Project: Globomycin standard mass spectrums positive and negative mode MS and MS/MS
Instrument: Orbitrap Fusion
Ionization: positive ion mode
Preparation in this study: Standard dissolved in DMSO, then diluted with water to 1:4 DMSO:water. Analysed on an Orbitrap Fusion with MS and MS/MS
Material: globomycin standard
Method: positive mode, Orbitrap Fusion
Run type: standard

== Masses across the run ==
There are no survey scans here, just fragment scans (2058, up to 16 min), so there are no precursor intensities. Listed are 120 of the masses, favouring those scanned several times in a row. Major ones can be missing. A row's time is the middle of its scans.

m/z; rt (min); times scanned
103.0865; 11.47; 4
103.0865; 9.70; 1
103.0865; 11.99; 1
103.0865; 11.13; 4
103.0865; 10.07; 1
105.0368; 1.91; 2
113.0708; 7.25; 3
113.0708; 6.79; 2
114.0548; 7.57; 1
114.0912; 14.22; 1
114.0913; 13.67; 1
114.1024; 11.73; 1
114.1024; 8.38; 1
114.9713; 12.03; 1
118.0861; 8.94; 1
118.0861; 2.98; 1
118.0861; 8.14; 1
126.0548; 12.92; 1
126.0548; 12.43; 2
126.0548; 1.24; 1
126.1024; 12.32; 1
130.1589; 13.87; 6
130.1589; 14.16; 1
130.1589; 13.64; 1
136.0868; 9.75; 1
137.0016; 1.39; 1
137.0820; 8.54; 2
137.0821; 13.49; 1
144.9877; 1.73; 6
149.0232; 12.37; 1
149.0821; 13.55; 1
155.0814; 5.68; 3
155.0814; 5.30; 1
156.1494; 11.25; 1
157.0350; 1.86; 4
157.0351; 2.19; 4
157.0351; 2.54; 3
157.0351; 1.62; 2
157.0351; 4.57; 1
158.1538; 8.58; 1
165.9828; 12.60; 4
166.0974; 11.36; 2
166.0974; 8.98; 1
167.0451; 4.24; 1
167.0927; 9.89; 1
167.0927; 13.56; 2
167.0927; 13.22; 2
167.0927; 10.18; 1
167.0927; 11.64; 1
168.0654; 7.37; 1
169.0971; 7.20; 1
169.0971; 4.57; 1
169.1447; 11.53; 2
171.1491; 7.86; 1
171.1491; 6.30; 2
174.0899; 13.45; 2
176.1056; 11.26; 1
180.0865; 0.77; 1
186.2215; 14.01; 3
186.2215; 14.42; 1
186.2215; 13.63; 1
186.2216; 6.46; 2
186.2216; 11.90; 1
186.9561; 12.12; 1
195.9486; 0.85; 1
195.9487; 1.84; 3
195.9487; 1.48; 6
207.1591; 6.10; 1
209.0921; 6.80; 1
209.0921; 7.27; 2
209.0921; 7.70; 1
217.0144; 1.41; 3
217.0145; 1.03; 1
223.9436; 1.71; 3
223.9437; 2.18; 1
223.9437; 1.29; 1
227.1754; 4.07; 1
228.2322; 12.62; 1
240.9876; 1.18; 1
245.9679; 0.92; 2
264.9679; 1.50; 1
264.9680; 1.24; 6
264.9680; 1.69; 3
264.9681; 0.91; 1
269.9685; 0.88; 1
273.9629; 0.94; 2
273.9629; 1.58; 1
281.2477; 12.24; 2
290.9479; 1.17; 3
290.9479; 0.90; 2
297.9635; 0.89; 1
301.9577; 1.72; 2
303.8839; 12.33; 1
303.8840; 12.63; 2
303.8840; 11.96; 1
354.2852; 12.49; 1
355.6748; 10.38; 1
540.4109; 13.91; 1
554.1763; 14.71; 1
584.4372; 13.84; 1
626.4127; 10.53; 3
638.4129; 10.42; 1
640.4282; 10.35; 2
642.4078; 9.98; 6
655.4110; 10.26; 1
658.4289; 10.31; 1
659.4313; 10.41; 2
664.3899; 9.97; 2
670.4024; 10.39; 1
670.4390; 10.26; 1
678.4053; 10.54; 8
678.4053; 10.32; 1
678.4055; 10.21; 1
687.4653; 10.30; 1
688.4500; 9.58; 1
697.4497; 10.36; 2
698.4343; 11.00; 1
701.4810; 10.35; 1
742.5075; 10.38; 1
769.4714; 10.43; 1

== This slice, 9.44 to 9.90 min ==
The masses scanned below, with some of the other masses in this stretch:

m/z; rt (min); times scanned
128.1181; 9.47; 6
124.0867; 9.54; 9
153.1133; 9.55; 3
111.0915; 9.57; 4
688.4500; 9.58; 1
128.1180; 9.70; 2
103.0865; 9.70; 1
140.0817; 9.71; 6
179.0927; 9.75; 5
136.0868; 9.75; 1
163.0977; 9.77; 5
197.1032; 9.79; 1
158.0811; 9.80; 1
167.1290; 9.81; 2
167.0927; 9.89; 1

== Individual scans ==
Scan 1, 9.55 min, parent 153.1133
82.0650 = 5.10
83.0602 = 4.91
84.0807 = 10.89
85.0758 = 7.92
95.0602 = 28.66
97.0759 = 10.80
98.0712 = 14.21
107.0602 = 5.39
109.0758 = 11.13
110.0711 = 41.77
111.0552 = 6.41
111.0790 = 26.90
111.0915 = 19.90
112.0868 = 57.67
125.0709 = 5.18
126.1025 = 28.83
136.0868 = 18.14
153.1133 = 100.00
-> Composition C7H13N4+; not identified further. (p = 1.00).
Fragment ions:
- 82.0650 C5H8N+ (loss of C2H5N3)
- 83.0602 C4H7N2+ (loss of C3H6N2)
- 84.0807 C5H10N+ (loss of C2H3N3)
- 85.0758 C4H9N2+ (loss of C3H4N2)
- 95.0602 C5H7N2+ (loss of C2H6N2)
- 97.0759 C5H9N2+ (loss of C2H4N2)
- 98.0712 C4H8N3+ (loss of C3H5N)
- 107.0602 C6H7N2+ (loss of CH6N2)
- 109.0758 C6H9N2+ (loss of CH4N2)
- 110.0711 C5H8N3+ (loss of C2H5N)
- 111.0915 C6H11N2+ (loss of CH2N2)
- 112.0868 C5H10N3+ (loss of C2H3N)
- 126.1025 C6H12N3+ (loss of HCN)
- 136.0868 C7H10N3+ (loss of NH3)
- 153.1133 precursor

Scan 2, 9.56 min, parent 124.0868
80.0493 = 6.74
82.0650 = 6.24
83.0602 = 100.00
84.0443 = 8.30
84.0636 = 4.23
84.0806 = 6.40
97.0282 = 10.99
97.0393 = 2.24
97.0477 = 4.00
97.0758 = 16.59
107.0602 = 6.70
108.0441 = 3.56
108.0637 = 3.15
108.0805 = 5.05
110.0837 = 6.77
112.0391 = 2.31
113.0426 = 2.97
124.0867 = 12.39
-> Composition C6H10N3+; not identified further. (p = 1.00).
Fragment ions:
- 80.0493 C5H6N+ (loss of CH4N2)
- 82.0650 C5H8N+ (loss of CH2N2)
- 83.0602 C4H7N2+ (loss of C2H3N)
- 84.0806 C5H10N+ (loss of CN2)
- 97.0758 C5H9N2+ (loss of HCN)
- 107.0602 C6H7N2+ (loss of NH3)
- 124.0867 precursor

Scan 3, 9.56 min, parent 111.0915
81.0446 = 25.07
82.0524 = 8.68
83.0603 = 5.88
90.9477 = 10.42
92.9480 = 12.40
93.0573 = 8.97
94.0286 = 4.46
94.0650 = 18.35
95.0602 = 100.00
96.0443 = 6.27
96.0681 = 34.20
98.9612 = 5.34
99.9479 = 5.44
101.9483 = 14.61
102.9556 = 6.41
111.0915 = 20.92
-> Composition C6H11N2+; not identified further. (p = 1.00).
Fragment ions:
- 81.0446 C4H5N2+ (loss of C2H6)
- 83.0603 C4H7N2+ (loss of C2H4)
- 94.0650 C6H8N+ (loss of NH3)
- 95.0602 C5H7N2+ (loss of CH4)
- 111.0915 precursor

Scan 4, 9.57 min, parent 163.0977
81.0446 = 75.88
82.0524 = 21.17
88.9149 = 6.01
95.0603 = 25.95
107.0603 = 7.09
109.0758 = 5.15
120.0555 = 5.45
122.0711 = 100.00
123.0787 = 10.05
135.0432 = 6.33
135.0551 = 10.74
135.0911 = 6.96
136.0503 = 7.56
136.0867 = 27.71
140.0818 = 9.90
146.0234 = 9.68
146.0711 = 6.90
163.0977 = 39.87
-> Composition C8H11N4+; not identified further. (p = 1.00).
Fragment ions:
- 81.0446 C4H5N2+ (loss of C4H6N2)
- 95.0603 C5H7N2+ (loss of C3H4N2)
- 107.0603 C6H7N2+ (loss of C2H4N2)
- 109.0758 C6H9N2+ (loss of C2H2N2)
- 120.0555 C6H6N3+ (loss of C2H5N)
- 122.0711 C6H8N3+ (loss of C2H3N)
- 123.0787 C6H9N3+•
- 136.0867 C7H10N3+ (loss of HCN)
- 146.0711 C8H8N3+ (loss of NH3)
- 163.0977 precursor

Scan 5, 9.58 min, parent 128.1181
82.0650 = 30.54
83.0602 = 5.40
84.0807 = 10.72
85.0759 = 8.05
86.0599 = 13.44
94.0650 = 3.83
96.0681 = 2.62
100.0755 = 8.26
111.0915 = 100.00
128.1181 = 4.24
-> C6H14N3+; most likely C6H13N3 as [M+H]+. No structure assigned. (p = 0.91).
Fragment ions:
- 82.0650 C5H8N+ (loss of CH6N2)
- 83.0602 C4H7N2+ (loss of C2H7N)
- 84.0807 C5H10N+ (loss of CH4N2)
- 85.0759 C4H9N2+ (loss of C2H5N)
- 111.0915 C6H11N2+ (loss of NH3)
- 128.1181 precursor

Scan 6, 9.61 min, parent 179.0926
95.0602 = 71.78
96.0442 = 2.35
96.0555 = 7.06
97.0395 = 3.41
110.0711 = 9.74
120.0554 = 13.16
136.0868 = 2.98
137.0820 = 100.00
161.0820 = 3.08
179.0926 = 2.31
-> Composition C8H11N4O+; not identified further. (p = 1.00).
Fragment ions:
- 95.0602 C5H7N2+ (loss of C3H4N2O)
- 96.0555 C4H6N3+ (loss of C4H5NO)
- 110.0711 C5H8N3+ (loss of C3H3NO)
- 120.0554 C6H6N3+ (loss of C2H5NO)
- 137.0820 C6H9N4+ (loss of C2H2O)
- 179.0926 precursor

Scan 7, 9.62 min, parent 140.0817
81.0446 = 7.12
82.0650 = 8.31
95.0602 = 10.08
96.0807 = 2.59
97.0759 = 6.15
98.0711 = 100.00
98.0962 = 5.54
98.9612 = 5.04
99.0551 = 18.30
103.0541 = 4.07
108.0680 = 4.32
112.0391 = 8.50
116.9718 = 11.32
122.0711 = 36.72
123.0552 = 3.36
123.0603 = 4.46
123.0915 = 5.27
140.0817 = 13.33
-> C6H10N3O+; most likely C6H9N3O as [M+H]+. No structure assigned. (p = 0.93). Likely class: Organonitrogen compounds.
Fragment ions:
- 81.0446 C4H5N2+ (loss of C2H5NO)
- 82.0650 C5H8N+ (loss of CH2N2O)
- 95.0602 C5H7N2+ (loss of CH3NO)
- 97.0759 C5H9N2+ (loss of HNCO)
- 98.0711 C4H8N3+ (loss of C2H2O)
- 99.0551 C4H7N2O+ (loss of C2H3N)
- 122.0711 C6H8N3+ (loss of H2O)
- 140.0817 precursor

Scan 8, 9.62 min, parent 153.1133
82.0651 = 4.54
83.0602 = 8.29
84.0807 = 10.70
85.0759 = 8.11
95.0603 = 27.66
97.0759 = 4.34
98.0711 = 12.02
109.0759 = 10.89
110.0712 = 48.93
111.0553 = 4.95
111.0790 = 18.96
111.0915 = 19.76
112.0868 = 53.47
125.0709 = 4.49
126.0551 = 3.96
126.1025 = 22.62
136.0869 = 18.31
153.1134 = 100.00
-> Composition C7H13N4+; not identified further. (p = 1.00).
Fragment ions:
- 82.0651 C5H8N+ (loss of C2H5N3)
- 83.0602 C4H7N2+ (loss of C3H6N2)
- 84.0807 C5H10N+ (loss of C2H3N3)
- 85.0759 C4H9N2+ (loss of C3H4N2)
- 95.0603 C5H7N2+ (loss of C2H6N2)
- 97.0759 C5H9N2+ (loss of C2H4N2)
- 98.0711 C4H8N3+ (loss of C3H5N)
- 109.0759 C6H9N2+ (loss of CH4N2)
- 110.0712 C5H8N3+ (loss of C2H5N)
- 111.0915 C6H11N2+ (loss of CH2N2)
- 112.0868 C5H10N3+ (loss of C2H3N)
- 126.1025 C6H12N3+ (loss of HCN)
- 136.0869 C7H10N3+ (loss of NH3)
- 153.1134 precursor

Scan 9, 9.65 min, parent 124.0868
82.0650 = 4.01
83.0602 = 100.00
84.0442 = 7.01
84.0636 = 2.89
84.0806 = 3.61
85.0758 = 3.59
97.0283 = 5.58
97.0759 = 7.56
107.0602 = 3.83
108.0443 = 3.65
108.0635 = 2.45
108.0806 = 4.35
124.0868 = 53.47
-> Composition C6H10N3+; not identified further. (p = 1.00).
Fragment ions:
- 82.0650 C5H8N+ (loss of CH2N2)
- 83.0602 C4H7N2+ (loss of C2H3N)
- 97.0759 C5H9N2+ (loss of HCN)
- 124.0868 precursor

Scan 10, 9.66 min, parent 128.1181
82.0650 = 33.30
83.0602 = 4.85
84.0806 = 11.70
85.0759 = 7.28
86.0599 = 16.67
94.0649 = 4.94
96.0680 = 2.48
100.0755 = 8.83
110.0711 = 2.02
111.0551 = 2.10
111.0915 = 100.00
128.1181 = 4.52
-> C6H14N3+; most likely C6H13N3 as [M+H]+. No structure assigned. (p = 0.91).
Fragment ions:
- 82.0650 C5H8N+ (loss of CH6N2)
- 83.0602 C4H7N2+ (loss of C2H7N)
- 84.0806 C5H10N+ (loss of CH4N2)
- 85.0759 C4H9N2+ (loss of C2H5N)
- 111.0915 C6H11N2+ (loss of NH3)
- 128.1181 precursor

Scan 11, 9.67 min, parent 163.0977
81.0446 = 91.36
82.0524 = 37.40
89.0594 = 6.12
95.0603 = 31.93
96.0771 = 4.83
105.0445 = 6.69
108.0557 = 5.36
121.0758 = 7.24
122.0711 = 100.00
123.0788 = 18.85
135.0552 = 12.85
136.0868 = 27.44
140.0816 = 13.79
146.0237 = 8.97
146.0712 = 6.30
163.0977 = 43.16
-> Composition C8H11N4+; not identified further. (p = 1.00).
Fragment ions:
- 81.0446 C4H5N2+ (loss of C4H6N2)
- 95.0603 C5H7N2+ (loss of C3H4N2)
- 105.0445 C6H5N2+ (loss of C2H6N2)
- 108.0557 C5H6N3+ (loss of C3H5N)
- 121.0758 C7H9N2+ (loss of CH2N2)
- 122.0711 C6H8N3+ (loss of C2H3N)
- 123.0788 C6H9N3+•
- 136.0868 C7H10N3+ (loss of HCN)
- 146.0712 C8H8N3+ (loss of NH3)
- 163.0977 precursor

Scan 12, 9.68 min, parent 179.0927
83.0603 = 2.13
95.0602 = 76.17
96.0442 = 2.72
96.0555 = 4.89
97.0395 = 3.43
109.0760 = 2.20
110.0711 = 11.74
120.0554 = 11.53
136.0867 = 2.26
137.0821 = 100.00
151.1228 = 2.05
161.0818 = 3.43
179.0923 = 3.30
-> Composition C8H11N4O+; not identified further. (p = 1.00).
Fragment ions:
- 95.0602 C5H7N2+ (loss of C3H4N2O)
- 96.0555 C4H6N3+ (loss of C4H5NO)
- 110.0711 C5H8N3+ (loss of C3H3NO)
- 120.0554 C6H6N3+ (loss of C2H5NO)
- 137.0821 C6H9N4+ (loss of C2H2O)
- 179.0923 precursor

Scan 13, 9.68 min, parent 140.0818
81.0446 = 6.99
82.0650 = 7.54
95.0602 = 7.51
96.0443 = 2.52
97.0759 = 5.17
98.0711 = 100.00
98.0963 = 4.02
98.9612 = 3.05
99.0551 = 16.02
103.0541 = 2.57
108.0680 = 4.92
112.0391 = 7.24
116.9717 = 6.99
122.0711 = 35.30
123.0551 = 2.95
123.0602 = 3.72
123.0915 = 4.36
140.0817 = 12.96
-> C6H10N3O+; most likely C6H9N3O as [M+H]+. No structure assigned. (p = 0.93). Likely class: Organonitrogen compounds.
Candidates for C6H9N3O [M+H]+, with the chance of each:
- N-(2-methylpyrazol-3-yl)acetamide, CC(=O)Nc1ccnn1C, p=0.21
- 4-Amino-5-hydroxymethyl-2-methylpyrimidine, Cc1ncc(CO)c(=N)[nH]1, p=0.06
- not listed, p=0.73
Fragment ions:
- 81.0446 C4H5N2+ (loss of C2H5NO)
- 82.0650 C5H8N+ (loss of CH2N2O)
- 95.0602 C5H7N2+ (loss of CH3NO)
- 97.0759 C5H9N2+ (loss of HNCO)
- 98.0711 C4H8N3+ (loss of C2H2O)
- 99.0551 C4H7N2O+ (loss of C2H3N)
- 122.0711 C6H8N3+ (loss of H2O)
- 140.0817 precursor

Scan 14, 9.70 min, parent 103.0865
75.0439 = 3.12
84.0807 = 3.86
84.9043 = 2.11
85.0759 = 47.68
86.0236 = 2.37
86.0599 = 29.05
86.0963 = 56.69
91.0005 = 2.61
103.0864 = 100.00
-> C4H11N2O+; most likely C4H10N2O as [M+H]+. No structure assigned. (p = 0.93).
Fragment ions:
- 85.0759 C4H9N2+ (loss of H2O)
- 86.0599 C4H8NO+ (loss of NH3)
- 103.0864 precursor

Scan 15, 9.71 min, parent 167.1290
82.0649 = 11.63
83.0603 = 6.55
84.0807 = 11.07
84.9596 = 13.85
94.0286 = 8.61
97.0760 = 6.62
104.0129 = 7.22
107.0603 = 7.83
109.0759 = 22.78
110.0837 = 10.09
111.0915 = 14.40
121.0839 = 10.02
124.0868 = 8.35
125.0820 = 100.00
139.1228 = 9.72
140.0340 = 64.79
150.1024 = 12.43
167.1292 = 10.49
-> C8H15N4+; most likely C8H14N4 as [M+H]+. No structure assigned. (p = 0.92).
Fragment ions:
- 82.0649 C5H8N+ (loss of C3H7N3)
- 83.0603 C4H7N2+ (loss of C4H8N2)
- 84.0807 C5H10N+ (loss of C3H5N3)
- 97.0760 C5H9N2+ (loss of C3H6N2)
- 107.0603 C6H7N2+ (loss of C2H8N2)
- 109.0759 C6H9N2+ (loss of C2H6N2)
- 111.0915 C6H11N2+ (loss of C2H4N2)
- 124.0868 C6H10N3+ (loss of C2H5N)
- 125.0820 C5H9N4+ (loss of C3H6)
- 150.1024 C8H12N3+ (loss of NH3)
- 167.1292 precursor

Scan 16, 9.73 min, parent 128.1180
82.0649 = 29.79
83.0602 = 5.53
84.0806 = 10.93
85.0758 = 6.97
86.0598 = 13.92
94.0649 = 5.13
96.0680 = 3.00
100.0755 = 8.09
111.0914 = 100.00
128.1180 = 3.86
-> C6H14N3+; most likely C6H13N3 as [M+H]+. No structure assigned. (p = 0.91).
Fragment ions:
- 82.0649 C5H8N+ (loss of CH6N2)
- 83.0602 C4H7N2+ (loss of C2H7N)
- 84.0806 C5H10N+ (loss of CH4N2)
- 85.0758 C4H9N2+ (loss of C2H5N)
- 111.0914 C6H11N2+ (loss of NH3)
- 128.1180 precursor

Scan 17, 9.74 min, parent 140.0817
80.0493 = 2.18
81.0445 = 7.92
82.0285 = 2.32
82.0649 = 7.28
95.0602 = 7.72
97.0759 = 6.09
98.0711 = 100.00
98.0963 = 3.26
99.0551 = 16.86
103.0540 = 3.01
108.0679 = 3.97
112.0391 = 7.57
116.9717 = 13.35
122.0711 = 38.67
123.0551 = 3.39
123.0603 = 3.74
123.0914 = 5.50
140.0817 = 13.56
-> C6H10N3O+; most likely C6H9N3O as [M+H]+. No structure assigned. (p = 0.93).
Candidates for C6H9N3O [M+H]+, with the chance of each:
- N-(2-methylpyrazol-3-yl)acetamide, CC(=O)Nc1ccnn1C, p=0.21
- 4-Amino-5-hydroxymethyl-2-methylpyrimidine, Cc1ncc(CO)c(=N)[nH]1, p=0.06
- not listed, p=0.73
Fragment ions:
- 81.0445 C4H5N2+ (loss of C2H5NO)
- 82.0649 C5H8N+ (loss of CH2N2O)
- 95.0602 C5H7N2+ (loss of CH3NO)
- 97.0759 C5H9N2+ (loss of HNCO)
- 98.0711 C4H8N3+ (loss of C2H2O)
- 99.0551 C4H7N2O+ (loss of C2H3N)
- 122.0711 C6H8N3+ (loss of H2O)
- 140.0817 precursor

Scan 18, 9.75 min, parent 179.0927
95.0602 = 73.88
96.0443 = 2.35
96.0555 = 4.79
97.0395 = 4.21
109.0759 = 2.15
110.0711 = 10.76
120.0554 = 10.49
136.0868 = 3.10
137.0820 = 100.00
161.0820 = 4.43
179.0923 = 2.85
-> Composition C8H11N4O+; not identified further. (p = 1.00).
Fragment ions:
- 95.0602 C5H7N2+ (loss of C3H4N2O)
- 96.0555 C4H6N3+ (loss of C4H5NO)
- 97.0395 C4H5N2O+ (loss of C4H6N2)
- 110.0711 C5H8N3+ (loss of C3H3NO)
- 120.0554 C6H6N3+ (loss of C2H5NO)
- 137.0820 C6H9N4+ (loss of C2H2O)
- 161.0820 C8H9N4+ (loss of H2O)
- 179.0923 precursor

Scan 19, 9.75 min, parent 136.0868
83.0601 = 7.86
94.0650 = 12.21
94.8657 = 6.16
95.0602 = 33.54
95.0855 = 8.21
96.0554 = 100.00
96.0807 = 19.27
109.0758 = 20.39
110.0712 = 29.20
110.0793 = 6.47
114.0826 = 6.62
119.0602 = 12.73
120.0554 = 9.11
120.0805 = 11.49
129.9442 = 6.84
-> Composition C7H10N3+; not identified further. (p = 0.92).
Fragment ions:
- 83.0601 C4H7N2+ (loss of C3H3N)
- 94.0650 C6H8N+ (loss of CH2N2)
- 95.0602 C5H7N2+ (loss of C2H3N)
- 96.0554 C4H6N3+ (loss of C3H4)
- 96.0807 C6H10N+ (loss of CN2)
- 109.0758 C6H9N2+ (loss of HCN)
- 110.0712 C5H8N3+ (loss of C2H2)
- 119.0602 C7H7N2+ (loss of NH3)
- 120.0554 C6H6N3+ (loss of CH4)

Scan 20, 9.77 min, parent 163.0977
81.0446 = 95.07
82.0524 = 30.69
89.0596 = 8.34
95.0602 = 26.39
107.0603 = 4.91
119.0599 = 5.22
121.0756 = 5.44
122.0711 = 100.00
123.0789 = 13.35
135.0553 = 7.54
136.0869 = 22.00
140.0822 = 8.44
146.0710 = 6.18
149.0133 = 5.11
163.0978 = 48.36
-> Composition C8H11N4+; not identified further. (p = 1.00).
Fragment ions:
- 81.0446 C4H5N2+ (loss of C4H6N2)
- 95.0602 C5H7N2+ (loss of C3H4N2)
- 107.0603 C6H7N2+ (loss of C2H4N2)
- 119.0599 C7H7N2+ (loss of CH4N2)
- 121.0756 C7H9N2+ (loss of CH2N2)
- 122.0711 C6H8N3+ (loss of C2H3N)
- 123.0789 C6H9N3+•
- 136.0869 C7H10N3+ (loss of HCN)
- 146.0710 C8H8N3+ (loss of NH3)
- 163.0978 precursor

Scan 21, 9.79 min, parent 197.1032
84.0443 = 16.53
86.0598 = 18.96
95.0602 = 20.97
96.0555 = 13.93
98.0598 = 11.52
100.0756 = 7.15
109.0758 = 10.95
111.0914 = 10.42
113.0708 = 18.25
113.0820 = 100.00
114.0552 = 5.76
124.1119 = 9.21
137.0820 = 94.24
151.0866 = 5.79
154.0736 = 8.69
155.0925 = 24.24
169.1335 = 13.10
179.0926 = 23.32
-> C8H13N4O2+; most likely C8H12N4O2 as [M+H]+. No structure assigned. (p = 0.95).
Fragment ions:
- 84.0443 C4H6NO+
- 86.0598 C4H8NO+
- 95.0602 C5H7N2+
- 96.0555 C4H6N3+
- 98.0598 C5H8NO+ (loss of C3H5N3O)
- 100.0756 C5H10NO+ (loss of C3H3N3O)
- 109.0758 C6H9N2+ (loss of C2H4N2O2)
- 111.0914 C6H11N2+ (loss of C2H2N2O2)
- 113.0708 C5H9N2O+ (loss of C3H4N2O)
- 113.0820 C4H9N4+ (loss of C4H4O2)
- 114.0552 C5H8NO2+ (loss of C3H5N3)
- 137.0820 C6H9N4+ (loss of C2H4O2)
- 155.0925 C6H11N4O+ (loss of C2H2O)
- 179.0926 C8H11N4O+ (loss of H2O)

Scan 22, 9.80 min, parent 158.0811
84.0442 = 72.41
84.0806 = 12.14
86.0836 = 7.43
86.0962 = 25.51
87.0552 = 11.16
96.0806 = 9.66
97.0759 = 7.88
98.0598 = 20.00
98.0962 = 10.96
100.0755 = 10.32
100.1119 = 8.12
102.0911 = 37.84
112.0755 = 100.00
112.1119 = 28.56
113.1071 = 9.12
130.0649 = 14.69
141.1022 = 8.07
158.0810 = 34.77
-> Composition C7H12NO3+; not identified further. (p = 1.00).
Candidates for C7H11NO3 [M+H]+, with the chance of each:
- Paramethadione, CCC1(C)OC(=O)N(C)C1=O, p=0.23
- not listed, p=0.77
Fragment ions:
- 84.0442 C4H6NO+ (loss of C3H6O2)
- 84.0806 C5H10N+ (loss of C2H2O3)
- 86.0962 C5H12N+ (loss of C2O3)
- 96.0806 C6H10N+ (loss of CH2O3)
- 98.0598 C5H8NO+ (loss of C2H4O2)
- 100.0755 C5H10NO+ (loss of C2H2O2)
- 102.0911 C5H12NO+ (loss of C2O2)
- 112.0755 C6H10NO+ (loss of CH2O2)
- 158.0810 precursor

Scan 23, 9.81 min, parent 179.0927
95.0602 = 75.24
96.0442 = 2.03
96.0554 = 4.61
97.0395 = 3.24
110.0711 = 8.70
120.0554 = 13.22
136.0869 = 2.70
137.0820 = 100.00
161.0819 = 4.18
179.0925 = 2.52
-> Composition C8H11N4O+; not identified further. (p = 1.00).
Fragment ions:
- 95.0602 C5H7N2+ (loss of C3H4N2O)
- 96.0554 C4H6N3+ (loss of C4H5NO)
- 110.0711 C5H8N3+ (loss of C3H3NO)
- 120.0554 C6H6N3+ (loss of C2H5NO)
- 137.0820 C6H9N4+ (loss of C2H2O)
- 161.0819 C8H9N4+ (loss of H2O)
- 179.0925 precursor

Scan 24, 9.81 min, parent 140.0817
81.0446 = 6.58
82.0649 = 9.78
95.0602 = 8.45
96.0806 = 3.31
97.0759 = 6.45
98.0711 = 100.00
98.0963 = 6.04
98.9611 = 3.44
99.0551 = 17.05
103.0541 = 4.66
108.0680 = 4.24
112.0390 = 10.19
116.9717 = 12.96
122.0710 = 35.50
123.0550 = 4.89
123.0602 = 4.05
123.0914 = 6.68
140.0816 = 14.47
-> C6H10N3O+; most likely C6H9N3O as [M+H]+. No structure assigned. (p = 0.92).
Fragment ions:
- 81.0446 C4H5N2+ (loss of C2H5NO)
- 82.0649 C5H8N+ (loss of CH2N2O)
- 95.0602 C5H7N2+ (loss of CH3NO)
- 97.0759 C5H9N2+ (loss of HNCO)
- 98.0711 C4H8N3+ (loss of C2H2O)
- 99.0551 C4H7N2O+ (loss of C2H3N)
- 122.0710 C6H8N3+ (loss of H2O)
- 123.0550 C6H7N2O+ (loss of NH3)
- 140.0816 precursor

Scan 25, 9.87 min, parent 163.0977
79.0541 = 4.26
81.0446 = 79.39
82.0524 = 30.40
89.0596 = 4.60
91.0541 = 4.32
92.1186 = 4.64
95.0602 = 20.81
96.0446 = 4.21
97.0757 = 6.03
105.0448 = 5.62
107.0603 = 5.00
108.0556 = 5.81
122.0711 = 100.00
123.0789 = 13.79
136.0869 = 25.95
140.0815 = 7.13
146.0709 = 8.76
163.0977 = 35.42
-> Composition C8H11N4+; not identified further. (p = 1.00).
Fragment ions:
- 79.0541 C6H7+ (loss of C2H4N4)
- 81.0446 C4H5N2+ (loss of C4H6N2)
- 95.0602 C5H7N2+ (loss of C3H4N2)
- 97.0757 C5H9N2+ (loss of C3H2N2)
- 105.0448 C6H5N2+ (loss of C2H6N2)
- 107.0603 C6H7N2+ (loss of C2H4N2)
- 108.0556 C5H6N3+ (loss of C3H5N)
- 122.0711 C6H8N3+ (loss of C2H3N)
- 123.0789 C6H9N3+•
- 136.0869 C7H10N3+ (loss of HCN)
- 146.0709 C8H8N3+ (loss of NH3)
- 163.0977 precursor

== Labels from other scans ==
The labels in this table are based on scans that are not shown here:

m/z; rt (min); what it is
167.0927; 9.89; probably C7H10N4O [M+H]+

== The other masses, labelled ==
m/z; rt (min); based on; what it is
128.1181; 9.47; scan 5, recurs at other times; probably C6H13N3 [M+H]+ (perhaps background, or a peak's tail)
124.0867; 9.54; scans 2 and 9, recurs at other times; C6H10N3+ (perhaps background, or a peak's tail)
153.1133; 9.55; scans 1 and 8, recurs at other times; C7H13N4+ (perhaps background, or a peak's tail)
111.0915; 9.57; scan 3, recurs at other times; C6H11N2+ (perhaps background, or a peak's tail)
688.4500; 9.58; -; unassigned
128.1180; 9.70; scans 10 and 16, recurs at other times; probably C6H13N3 [M+H]+ (perhaps background, or a peak's tail)
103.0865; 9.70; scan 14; probably C4H10N2O [M+H]+
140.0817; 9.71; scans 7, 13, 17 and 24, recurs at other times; probably C6H9N3O [M+H]+ (perhaps background, or a peak's tail)
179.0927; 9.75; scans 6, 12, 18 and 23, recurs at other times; C8H11N4O+ (perhaps background, or a peak's tail)
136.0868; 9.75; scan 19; C7H10N3+
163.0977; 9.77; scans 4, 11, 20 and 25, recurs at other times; C8H11N4+ (perhaps background, or a peak's tail)
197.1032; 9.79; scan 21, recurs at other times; probably C8H12N4O2 [M+H]+ (perhaps background, or a peak's tail)
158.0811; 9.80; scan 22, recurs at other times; C7H12NO3+ (perhaps background, or a peak's tail)
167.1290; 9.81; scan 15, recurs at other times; probably C8H14N4 [M+H]+ (perhaps background, or a peak's tail)